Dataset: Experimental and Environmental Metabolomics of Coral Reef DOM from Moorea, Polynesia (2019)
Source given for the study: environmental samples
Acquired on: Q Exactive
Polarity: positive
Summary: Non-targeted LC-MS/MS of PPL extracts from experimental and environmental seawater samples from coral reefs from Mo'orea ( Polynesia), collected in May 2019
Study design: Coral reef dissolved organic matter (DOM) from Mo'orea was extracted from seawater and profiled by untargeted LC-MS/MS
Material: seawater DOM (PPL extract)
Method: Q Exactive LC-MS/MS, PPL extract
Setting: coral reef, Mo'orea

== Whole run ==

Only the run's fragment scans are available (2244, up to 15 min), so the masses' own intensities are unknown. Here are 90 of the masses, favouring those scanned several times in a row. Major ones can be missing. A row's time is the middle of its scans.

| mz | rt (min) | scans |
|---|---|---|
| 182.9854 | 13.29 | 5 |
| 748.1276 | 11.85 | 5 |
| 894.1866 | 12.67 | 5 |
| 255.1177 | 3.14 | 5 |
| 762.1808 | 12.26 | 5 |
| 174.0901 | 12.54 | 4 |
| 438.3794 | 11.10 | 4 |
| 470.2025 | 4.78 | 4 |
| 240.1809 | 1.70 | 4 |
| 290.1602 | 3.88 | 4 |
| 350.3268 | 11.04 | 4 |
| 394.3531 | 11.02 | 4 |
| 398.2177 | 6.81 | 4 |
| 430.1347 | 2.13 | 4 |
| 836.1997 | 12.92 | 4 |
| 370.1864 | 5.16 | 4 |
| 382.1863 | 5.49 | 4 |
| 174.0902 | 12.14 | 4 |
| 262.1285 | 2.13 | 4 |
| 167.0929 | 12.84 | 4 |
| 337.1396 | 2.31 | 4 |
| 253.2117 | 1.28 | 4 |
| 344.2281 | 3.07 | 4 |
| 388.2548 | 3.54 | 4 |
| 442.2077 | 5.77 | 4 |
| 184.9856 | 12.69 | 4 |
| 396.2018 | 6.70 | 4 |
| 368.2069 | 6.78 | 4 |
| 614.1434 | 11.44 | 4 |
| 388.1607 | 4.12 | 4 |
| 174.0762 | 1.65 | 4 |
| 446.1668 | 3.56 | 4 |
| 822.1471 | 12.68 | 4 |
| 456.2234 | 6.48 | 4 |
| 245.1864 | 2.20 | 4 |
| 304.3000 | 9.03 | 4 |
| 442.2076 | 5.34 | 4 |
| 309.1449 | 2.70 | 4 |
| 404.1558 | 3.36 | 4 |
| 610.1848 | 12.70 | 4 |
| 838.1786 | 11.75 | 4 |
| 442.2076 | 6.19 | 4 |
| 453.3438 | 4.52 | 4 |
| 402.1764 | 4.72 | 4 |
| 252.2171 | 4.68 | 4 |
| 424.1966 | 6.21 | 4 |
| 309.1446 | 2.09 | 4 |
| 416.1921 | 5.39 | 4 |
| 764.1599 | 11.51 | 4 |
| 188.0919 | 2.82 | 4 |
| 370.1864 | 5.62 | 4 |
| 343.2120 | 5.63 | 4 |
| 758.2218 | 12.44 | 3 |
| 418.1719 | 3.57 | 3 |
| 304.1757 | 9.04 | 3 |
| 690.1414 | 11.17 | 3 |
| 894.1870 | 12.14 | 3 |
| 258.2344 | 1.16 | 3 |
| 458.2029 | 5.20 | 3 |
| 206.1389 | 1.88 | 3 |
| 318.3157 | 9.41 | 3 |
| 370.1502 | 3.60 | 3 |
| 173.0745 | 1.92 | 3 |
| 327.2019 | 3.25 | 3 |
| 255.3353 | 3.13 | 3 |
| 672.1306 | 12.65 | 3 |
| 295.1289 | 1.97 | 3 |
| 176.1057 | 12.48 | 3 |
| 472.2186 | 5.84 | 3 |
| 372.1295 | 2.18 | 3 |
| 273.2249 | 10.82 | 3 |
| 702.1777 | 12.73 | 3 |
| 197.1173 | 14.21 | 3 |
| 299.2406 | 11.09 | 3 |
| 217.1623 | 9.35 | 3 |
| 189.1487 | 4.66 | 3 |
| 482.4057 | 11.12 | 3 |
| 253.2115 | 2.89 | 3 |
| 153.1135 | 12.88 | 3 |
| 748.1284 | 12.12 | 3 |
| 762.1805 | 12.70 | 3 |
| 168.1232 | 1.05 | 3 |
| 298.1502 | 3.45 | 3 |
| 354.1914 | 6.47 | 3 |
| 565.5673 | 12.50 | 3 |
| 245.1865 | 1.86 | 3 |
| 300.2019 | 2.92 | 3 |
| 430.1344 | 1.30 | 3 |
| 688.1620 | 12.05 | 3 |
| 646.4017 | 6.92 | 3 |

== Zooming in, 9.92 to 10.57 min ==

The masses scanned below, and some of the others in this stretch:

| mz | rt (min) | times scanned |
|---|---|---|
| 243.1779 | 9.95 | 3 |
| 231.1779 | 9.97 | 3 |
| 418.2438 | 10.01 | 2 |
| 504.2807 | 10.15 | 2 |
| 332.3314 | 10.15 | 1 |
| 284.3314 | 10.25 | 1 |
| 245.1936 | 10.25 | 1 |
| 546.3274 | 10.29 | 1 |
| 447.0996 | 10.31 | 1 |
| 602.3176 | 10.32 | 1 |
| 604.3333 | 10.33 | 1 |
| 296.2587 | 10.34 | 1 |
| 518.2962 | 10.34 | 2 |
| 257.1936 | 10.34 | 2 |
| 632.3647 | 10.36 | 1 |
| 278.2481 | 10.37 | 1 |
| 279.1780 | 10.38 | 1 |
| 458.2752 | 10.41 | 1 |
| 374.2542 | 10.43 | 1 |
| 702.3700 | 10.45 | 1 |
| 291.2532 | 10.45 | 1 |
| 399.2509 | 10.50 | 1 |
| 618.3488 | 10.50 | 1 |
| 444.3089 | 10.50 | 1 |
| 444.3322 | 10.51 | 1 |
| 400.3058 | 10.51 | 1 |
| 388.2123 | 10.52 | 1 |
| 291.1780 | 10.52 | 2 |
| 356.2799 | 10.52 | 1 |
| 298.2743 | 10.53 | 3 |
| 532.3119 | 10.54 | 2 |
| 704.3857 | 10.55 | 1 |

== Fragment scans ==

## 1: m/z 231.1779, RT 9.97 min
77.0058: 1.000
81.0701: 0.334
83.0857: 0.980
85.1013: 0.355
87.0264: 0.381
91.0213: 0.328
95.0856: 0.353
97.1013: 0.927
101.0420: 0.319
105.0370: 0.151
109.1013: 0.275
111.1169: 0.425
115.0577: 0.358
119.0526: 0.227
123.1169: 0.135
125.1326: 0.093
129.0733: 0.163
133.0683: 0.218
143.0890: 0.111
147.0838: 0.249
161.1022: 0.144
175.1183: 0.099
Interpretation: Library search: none. Ranked ion formulas (unconfirmed): C13H27OS+, score 0.76. Top candidate: [M+H]+ of C13H26OS. Under C13H27OS+: assigned ions: 147.0838 C7H15OS+, 143.0890 C8H15S+, 133.0683 C6H13OS+, 129.0733 C7H13S+, 125.1326 C9H17+, 123.1169 C9H15+, 119.0526 C5H11OS+, 115.0577 C6H11S+, 111.1169 C8H15+, 109.1013 C8H13+, 105.0370 C4H9OS+, 101.0420 C5H9S+, 97.1013 C7H13+, 95.0856 C7H11+, 91.0213 C3H7OS+, 87.0264 C4H7S+, 85.1013 C6H13+, 83.0857 C6H11+, 81.0701 C6H9+, 77.0058 C2H5OS+.

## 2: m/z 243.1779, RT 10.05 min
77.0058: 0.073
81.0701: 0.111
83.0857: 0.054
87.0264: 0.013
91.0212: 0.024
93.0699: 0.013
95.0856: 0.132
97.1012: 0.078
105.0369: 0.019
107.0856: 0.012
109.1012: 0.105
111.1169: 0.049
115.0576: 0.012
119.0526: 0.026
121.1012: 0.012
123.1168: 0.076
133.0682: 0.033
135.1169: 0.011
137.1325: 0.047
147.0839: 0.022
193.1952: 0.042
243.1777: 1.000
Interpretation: Likely formula C14H26OS ([M+H]+, ion C14H27OS+).
Peaks:
  77.0058 C2H5OS+
  81.0701 C6H9+
  83.0857 C6H11+
  87.0264 C4H7S+
  91.0212 C3H7OS+
  93.0699 C7H9+
  95.0856 C7H11+
  97.1012 C7H13+
  105.0369 C4H9OS+
  107.0856 C8H11+
  109.1012 C8H13+
  111.1169 C8H15+
  115.0576 C6H11S+
  119.0526 C5H11OS+
  121.1012 C9H13+
  123.1168 C9H15+
  133.0682 C6H13OS+
  135.1169 C10H15+
  137.1325 C10H17+
  147.0839 C7H15OS+ (loss of C7H12)
  193.1952 C14H25+ (loss of H2OS)
  243.1777 precursor

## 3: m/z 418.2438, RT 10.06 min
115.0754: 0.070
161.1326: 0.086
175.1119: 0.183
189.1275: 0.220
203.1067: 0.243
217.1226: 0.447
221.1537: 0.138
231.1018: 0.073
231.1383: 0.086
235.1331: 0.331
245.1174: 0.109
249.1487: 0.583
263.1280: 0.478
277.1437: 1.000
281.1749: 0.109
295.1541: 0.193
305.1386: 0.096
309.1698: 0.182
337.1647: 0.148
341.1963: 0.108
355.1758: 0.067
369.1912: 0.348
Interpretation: Likely formula C20H32O8 ([M+NH4]+, ion C20H36NO8+).

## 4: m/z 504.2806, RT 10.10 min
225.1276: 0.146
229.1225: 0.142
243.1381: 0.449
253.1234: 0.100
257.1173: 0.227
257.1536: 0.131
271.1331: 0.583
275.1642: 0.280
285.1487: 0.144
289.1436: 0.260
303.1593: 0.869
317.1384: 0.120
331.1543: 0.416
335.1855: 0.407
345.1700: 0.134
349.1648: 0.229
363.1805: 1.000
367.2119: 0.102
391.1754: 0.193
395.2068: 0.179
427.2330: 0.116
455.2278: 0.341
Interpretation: Best ion formula, uncertain: C24H42NO10+. A better scan would help confirm this. Some main peaks are unassigned, so the spectrum may be mixed.

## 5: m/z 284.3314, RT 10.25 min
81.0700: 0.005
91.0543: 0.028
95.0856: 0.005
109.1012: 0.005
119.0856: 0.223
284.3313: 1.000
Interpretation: The ion is C19H42N+.

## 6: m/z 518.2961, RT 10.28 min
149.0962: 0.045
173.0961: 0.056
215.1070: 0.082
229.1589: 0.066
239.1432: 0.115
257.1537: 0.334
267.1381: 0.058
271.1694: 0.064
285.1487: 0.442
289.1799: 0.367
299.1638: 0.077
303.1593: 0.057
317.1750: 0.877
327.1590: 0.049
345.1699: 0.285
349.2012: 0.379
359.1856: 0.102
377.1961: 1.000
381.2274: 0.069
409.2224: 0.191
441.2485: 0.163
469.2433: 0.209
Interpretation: The ion is C25H44NO10+. A better scan would help confirm this. Some main peaks are unassigned, so the spectrum may be mixed.

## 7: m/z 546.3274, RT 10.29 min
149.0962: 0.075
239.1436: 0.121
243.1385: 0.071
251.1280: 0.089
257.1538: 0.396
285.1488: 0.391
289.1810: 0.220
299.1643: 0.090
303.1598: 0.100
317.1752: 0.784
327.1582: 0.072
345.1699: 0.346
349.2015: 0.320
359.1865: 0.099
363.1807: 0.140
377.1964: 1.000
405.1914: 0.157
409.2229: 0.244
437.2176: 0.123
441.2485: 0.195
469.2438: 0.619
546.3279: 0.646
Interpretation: Best ion formula, uncertain: C27H48NO10+. Some main peaks are unassigned, so the spectrum may be mixed.

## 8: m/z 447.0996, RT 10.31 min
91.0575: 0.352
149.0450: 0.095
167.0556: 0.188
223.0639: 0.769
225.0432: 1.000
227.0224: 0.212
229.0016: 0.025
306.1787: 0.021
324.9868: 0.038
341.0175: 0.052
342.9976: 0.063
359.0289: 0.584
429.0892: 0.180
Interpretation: Likely siloxane background ion.

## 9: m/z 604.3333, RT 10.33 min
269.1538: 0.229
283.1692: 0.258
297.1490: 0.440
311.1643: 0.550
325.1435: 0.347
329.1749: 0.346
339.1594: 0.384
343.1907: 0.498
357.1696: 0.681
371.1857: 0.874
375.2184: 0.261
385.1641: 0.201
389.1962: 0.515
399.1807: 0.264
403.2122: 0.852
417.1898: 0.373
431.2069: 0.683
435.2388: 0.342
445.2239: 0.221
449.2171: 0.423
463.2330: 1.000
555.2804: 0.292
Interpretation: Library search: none. No formula scored well.

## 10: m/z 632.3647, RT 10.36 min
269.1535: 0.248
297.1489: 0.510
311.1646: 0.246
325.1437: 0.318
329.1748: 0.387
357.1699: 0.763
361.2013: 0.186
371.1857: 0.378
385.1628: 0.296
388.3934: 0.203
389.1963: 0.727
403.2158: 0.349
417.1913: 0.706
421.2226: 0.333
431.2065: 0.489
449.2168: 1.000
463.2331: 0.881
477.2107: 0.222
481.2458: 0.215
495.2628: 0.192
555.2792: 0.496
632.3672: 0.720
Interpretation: Best ion formula, uncertain: C31H54NO12+. A better scan would help confirm this.

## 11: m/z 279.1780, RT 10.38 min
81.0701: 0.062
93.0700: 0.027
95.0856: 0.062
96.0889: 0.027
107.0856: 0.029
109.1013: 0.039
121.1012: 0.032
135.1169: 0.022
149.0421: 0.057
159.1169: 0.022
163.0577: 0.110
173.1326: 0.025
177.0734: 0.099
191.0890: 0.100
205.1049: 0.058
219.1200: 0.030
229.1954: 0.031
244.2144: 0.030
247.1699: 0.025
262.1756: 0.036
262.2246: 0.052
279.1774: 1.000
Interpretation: Best ion formula, uncertain: C17H27OS+.
Peaks:
  81.0701 C6H9+
  93.0700 C7H9+
  95.0856 C7H11+
  107.0856 C8H11+
  109.1013 C8H13+
  121.1012 C9H13+
  135.1169 C10H15+
  149.0421 C9H9S+
  159.1169 C12H15+
  163.0577 C10H11S+
  173.1326 C13H17+
  177.0734 C11H13S+
  191.0890 C12H15S+ (loss of C5H12O)
  205.1049 C13H17S+ (loss of C4H10O)
  219.1200 C14H19S+ (loss of C3H8O)
  229.1954 C17H25+ (loss of H2OS)
  262.1756 C17H26S+•
  279.1774 precursor

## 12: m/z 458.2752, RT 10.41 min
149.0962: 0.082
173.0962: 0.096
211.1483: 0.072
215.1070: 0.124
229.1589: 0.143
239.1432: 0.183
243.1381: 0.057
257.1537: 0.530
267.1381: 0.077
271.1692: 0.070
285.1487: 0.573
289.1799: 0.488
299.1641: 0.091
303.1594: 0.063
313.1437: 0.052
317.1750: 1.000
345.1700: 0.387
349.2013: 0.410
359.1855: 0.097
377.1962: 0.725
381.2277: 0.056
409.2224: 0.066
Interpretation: Likely formula C23H36O8 ([M+NH4]+, ion C23H40NO8+). Some main peaks are unassigned, so the spectrum may be mixed.

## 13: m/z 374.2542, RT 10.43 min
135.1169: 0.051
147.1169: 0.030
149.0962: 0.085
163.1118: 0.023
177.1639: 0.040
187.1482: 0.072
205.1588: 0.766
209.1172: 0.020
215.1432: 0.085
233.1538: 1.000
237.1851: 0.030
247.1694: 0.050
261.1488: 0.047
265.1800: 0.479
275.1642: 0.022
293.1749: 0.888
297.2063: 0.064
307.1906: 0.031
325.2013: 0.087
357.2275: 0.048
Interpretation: Likely formula C19H32O6 ([M+NH4]+, ion C19H36NO6+).
Peaks:
  135.1169 C10H15+
  149.0962 C10H13O+
  187.1482 C14H19+
  205.1588 C14H21O+
  247.1694 C16H23O2+
  261.1488 C16H21O3+
  265.1800 C16H25O3+
  293.1749 C17H25O4+
  297.2063 C17H29O4+ (loss of C2H7NO2)
  325.2013 C18H29O5+
  357.2275 C19H33O6+ (loss of NH3)

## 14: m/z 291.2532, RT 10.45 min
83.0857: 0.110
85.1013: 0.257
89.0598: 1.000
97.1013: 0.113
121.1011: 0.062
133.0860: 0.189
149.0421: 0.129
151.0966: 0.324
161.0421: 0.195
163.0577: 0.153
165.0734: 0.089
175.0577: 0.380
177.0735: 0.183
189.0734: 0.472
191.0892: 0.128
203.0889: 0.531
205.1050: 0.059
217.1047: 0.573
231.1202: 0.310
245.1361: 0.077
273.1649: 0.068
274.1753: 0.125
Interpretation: Tentatively 2-[2-(2-decoxyethoxy)ethoxy]ethanol, CCCCCCCCCCOCCOCCOCCO or a related isomer (C16H34O4, [M+H]+).

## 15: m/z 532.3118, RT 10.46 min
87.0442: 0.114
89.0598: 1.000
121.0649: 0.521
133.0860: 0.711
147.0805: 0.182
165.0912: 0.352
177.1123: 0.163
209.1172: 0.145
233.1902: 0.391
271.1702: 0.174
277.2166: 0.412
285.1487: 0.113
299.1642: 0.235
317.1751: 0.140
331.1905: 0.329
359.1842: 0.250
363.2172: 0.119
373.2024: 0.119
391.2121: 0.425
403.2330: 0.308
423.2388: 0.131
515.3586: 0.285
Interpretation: Likely formula C26H42O10 ([M+NH4]+, ion C26H46NO10+).
Peaks:
  87.0442 C4H7O2+
  89.0598 C4H9O2+
  121.0649 C8H9O+
  133.0860 C6H13O3+
  147.0805 C10H11O+
  165.0912 C10H13O2+
  177.1123 C8H17O4+
  209.1172 C12H17O3+
  233.1902 C16H25O+
  271.1702 C18H23O2+
  277.2166 C18H29O2+
  285.1487 C18H21O3+
  403.2330 C20H35O8+
  423.2388 C23H35O7+

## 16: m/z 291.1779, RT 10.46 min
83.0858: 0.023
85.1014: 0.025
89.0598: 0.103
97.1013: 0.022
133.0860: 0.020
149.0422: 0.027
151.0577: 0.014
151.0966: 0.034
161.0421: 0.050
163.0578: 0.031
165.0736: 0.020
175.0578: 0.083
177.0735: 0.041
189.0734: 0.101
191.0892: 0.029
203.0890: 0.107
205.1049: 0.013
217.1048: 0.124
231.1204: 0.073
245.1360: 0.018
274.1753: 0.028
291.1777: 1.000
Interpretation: Best ion formula, uncertain: C18H27OS+.
Peaks:
  83.0858 C6H11+
  85.1014 C6H13+
  97.1013 C7H13+
  149.0422 C9H9S+
  151.0577 C9H11S+
  161.0421 C10H9S+
  163.0578 C10H11S+
  165.0736 C10H13S+
  175.0578 C11H11S+
  177.0735 C11H13S+
  189.0734 C12H13S+
  191.0892 C12H15S+
  203.0890 C13H15S+ (loss of C5H12O)
  205.1049 C13H17S+ (loss of C5H10O)
  217.1048 C14H17S+ (loss of C4H10O)
  231.1204 C15H19S+ (loss of C3H8O)
  245.1360 C16H21S+ (loss of C2H6O)
  274.1753 C18H26S+•
  291.1777 precursor

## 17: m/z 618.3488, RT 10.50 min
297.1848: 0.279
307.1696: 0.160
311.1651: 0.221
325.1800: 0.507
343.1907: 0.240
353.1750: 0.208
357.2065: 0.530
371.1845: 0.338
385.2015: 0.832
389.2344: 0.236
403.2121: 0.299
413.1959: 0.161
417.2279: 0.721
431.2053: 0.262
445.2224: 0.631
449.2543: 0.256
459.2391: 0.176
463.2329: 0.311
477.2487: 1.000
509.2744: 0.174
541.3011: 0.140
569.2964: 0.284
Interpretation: The ion is C30H52NO12+. A better scan would help confirm this. Some main peaks are unassigned, so the spectrum may be mixed.

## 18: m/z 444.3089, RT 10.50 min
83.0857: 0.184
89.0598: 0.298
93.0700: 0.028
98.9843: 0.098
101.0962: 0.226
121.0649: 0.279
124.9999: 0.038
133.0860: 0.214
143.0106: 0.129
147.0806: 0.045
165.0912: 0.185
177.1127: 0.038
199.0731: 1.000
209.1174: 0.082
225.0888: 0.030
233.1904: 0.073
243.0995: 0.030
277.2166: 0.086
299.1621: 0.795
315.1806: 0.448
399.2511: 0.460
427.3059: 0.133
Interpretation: Best ion formula, uncertain: C20H47NO7P+. A better scan would help confirm this.
Peaks:
  83.0857 C6H11+
  89.0598 C4H9O2+
  98.9843 H4O4P+
  101.0962 C6H13O+
  121.0649 C8H9O+
  133.0860 C6H13O3+
  143.0106 C2H8O5P+
  147.0806 C10H11O+
  165.0912 C10H13O2+
  199.0731 C6H16O5P+
  209.1174 C12H17O3+
  233.1904 C16H25O+
  277.2166 C18H29O2+
  299.1621 C12H28O6P+
  399.2511 C18H40O7P+ (loss of C2H7N)

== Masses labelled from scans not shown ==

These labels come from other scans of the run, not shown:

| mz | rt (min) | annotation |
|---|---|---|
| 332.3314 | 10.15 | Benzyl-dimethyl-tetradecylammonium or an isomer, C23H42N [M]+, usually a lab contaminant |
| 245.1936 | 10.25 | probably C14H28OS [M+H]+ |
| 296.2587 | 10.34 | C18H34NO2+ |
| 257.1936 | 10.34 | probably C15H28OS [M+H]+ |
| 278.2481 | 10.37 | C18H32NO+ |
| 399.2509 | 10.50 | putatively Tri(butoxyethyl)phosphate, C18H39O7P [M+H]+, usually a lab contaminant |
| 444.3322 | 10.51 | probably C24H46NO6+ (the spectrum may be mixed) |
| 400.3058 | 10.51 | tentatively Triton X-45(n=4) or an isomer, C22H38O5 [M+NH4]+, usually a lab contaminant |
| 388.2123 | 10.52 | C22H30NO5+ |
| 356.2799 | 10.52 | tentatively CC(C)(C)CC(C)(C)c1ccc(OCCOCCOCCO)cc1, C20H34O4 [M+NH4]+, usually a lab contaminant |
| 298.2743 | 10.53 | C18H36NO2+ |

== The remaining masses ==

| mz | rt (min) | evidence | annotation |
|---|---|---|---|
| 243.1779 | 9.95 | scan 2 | probably C14H26OS [M+H]+ |
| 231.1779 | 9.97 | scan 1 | unlabelled |
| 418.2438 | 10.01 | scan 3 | probably C20H32O8 [M+NH4]+ |
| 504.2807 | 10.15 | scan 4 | tentatively C24H42NO10+ (the spectrum may be mixed) |
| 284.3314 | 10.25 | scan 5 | probably C19H42N+ |
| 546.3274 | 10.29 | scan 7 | tentatively C27H48NO10+ (the spectrum may be mixed) |
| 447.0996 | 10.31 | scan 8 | probably a siloxane background ion |
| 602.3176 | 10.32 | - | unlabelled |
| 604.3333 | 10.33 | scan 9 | unlabelled |
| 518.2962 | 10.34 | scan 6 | probably C25H44NO10+ (the spectrum may be mixed) |
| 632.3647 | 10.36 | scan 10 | tentatively C31H54NO12+ |
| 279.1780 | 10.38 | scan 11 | tentatively C17H27OS+ |
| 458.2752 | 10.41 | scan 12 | probably C23H36O8 [M+NH4]+ (the spectrum may be mixed) |
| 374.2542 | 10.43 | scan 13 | probably C19H32O6 [M+NH4]+ |
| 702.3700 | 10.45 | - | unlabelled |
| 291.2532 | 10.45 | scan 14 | tentatively 2-[2-(2-decoxyethoxy)ethoxy]ethanol or an isomer, C16H34O4 [M+H]+, usually a lab contaminant |
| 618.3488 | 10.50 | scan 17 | probably C30H52NO12+ (the spectrum may be mixed) |
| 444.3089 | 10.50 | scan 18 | tentatively C20H47NO7P+ |
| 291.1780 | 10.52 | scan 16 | tentatively C18H27OS+ |
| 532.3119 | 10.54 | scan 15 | probably C26H42O10 [M+NH4]+ |
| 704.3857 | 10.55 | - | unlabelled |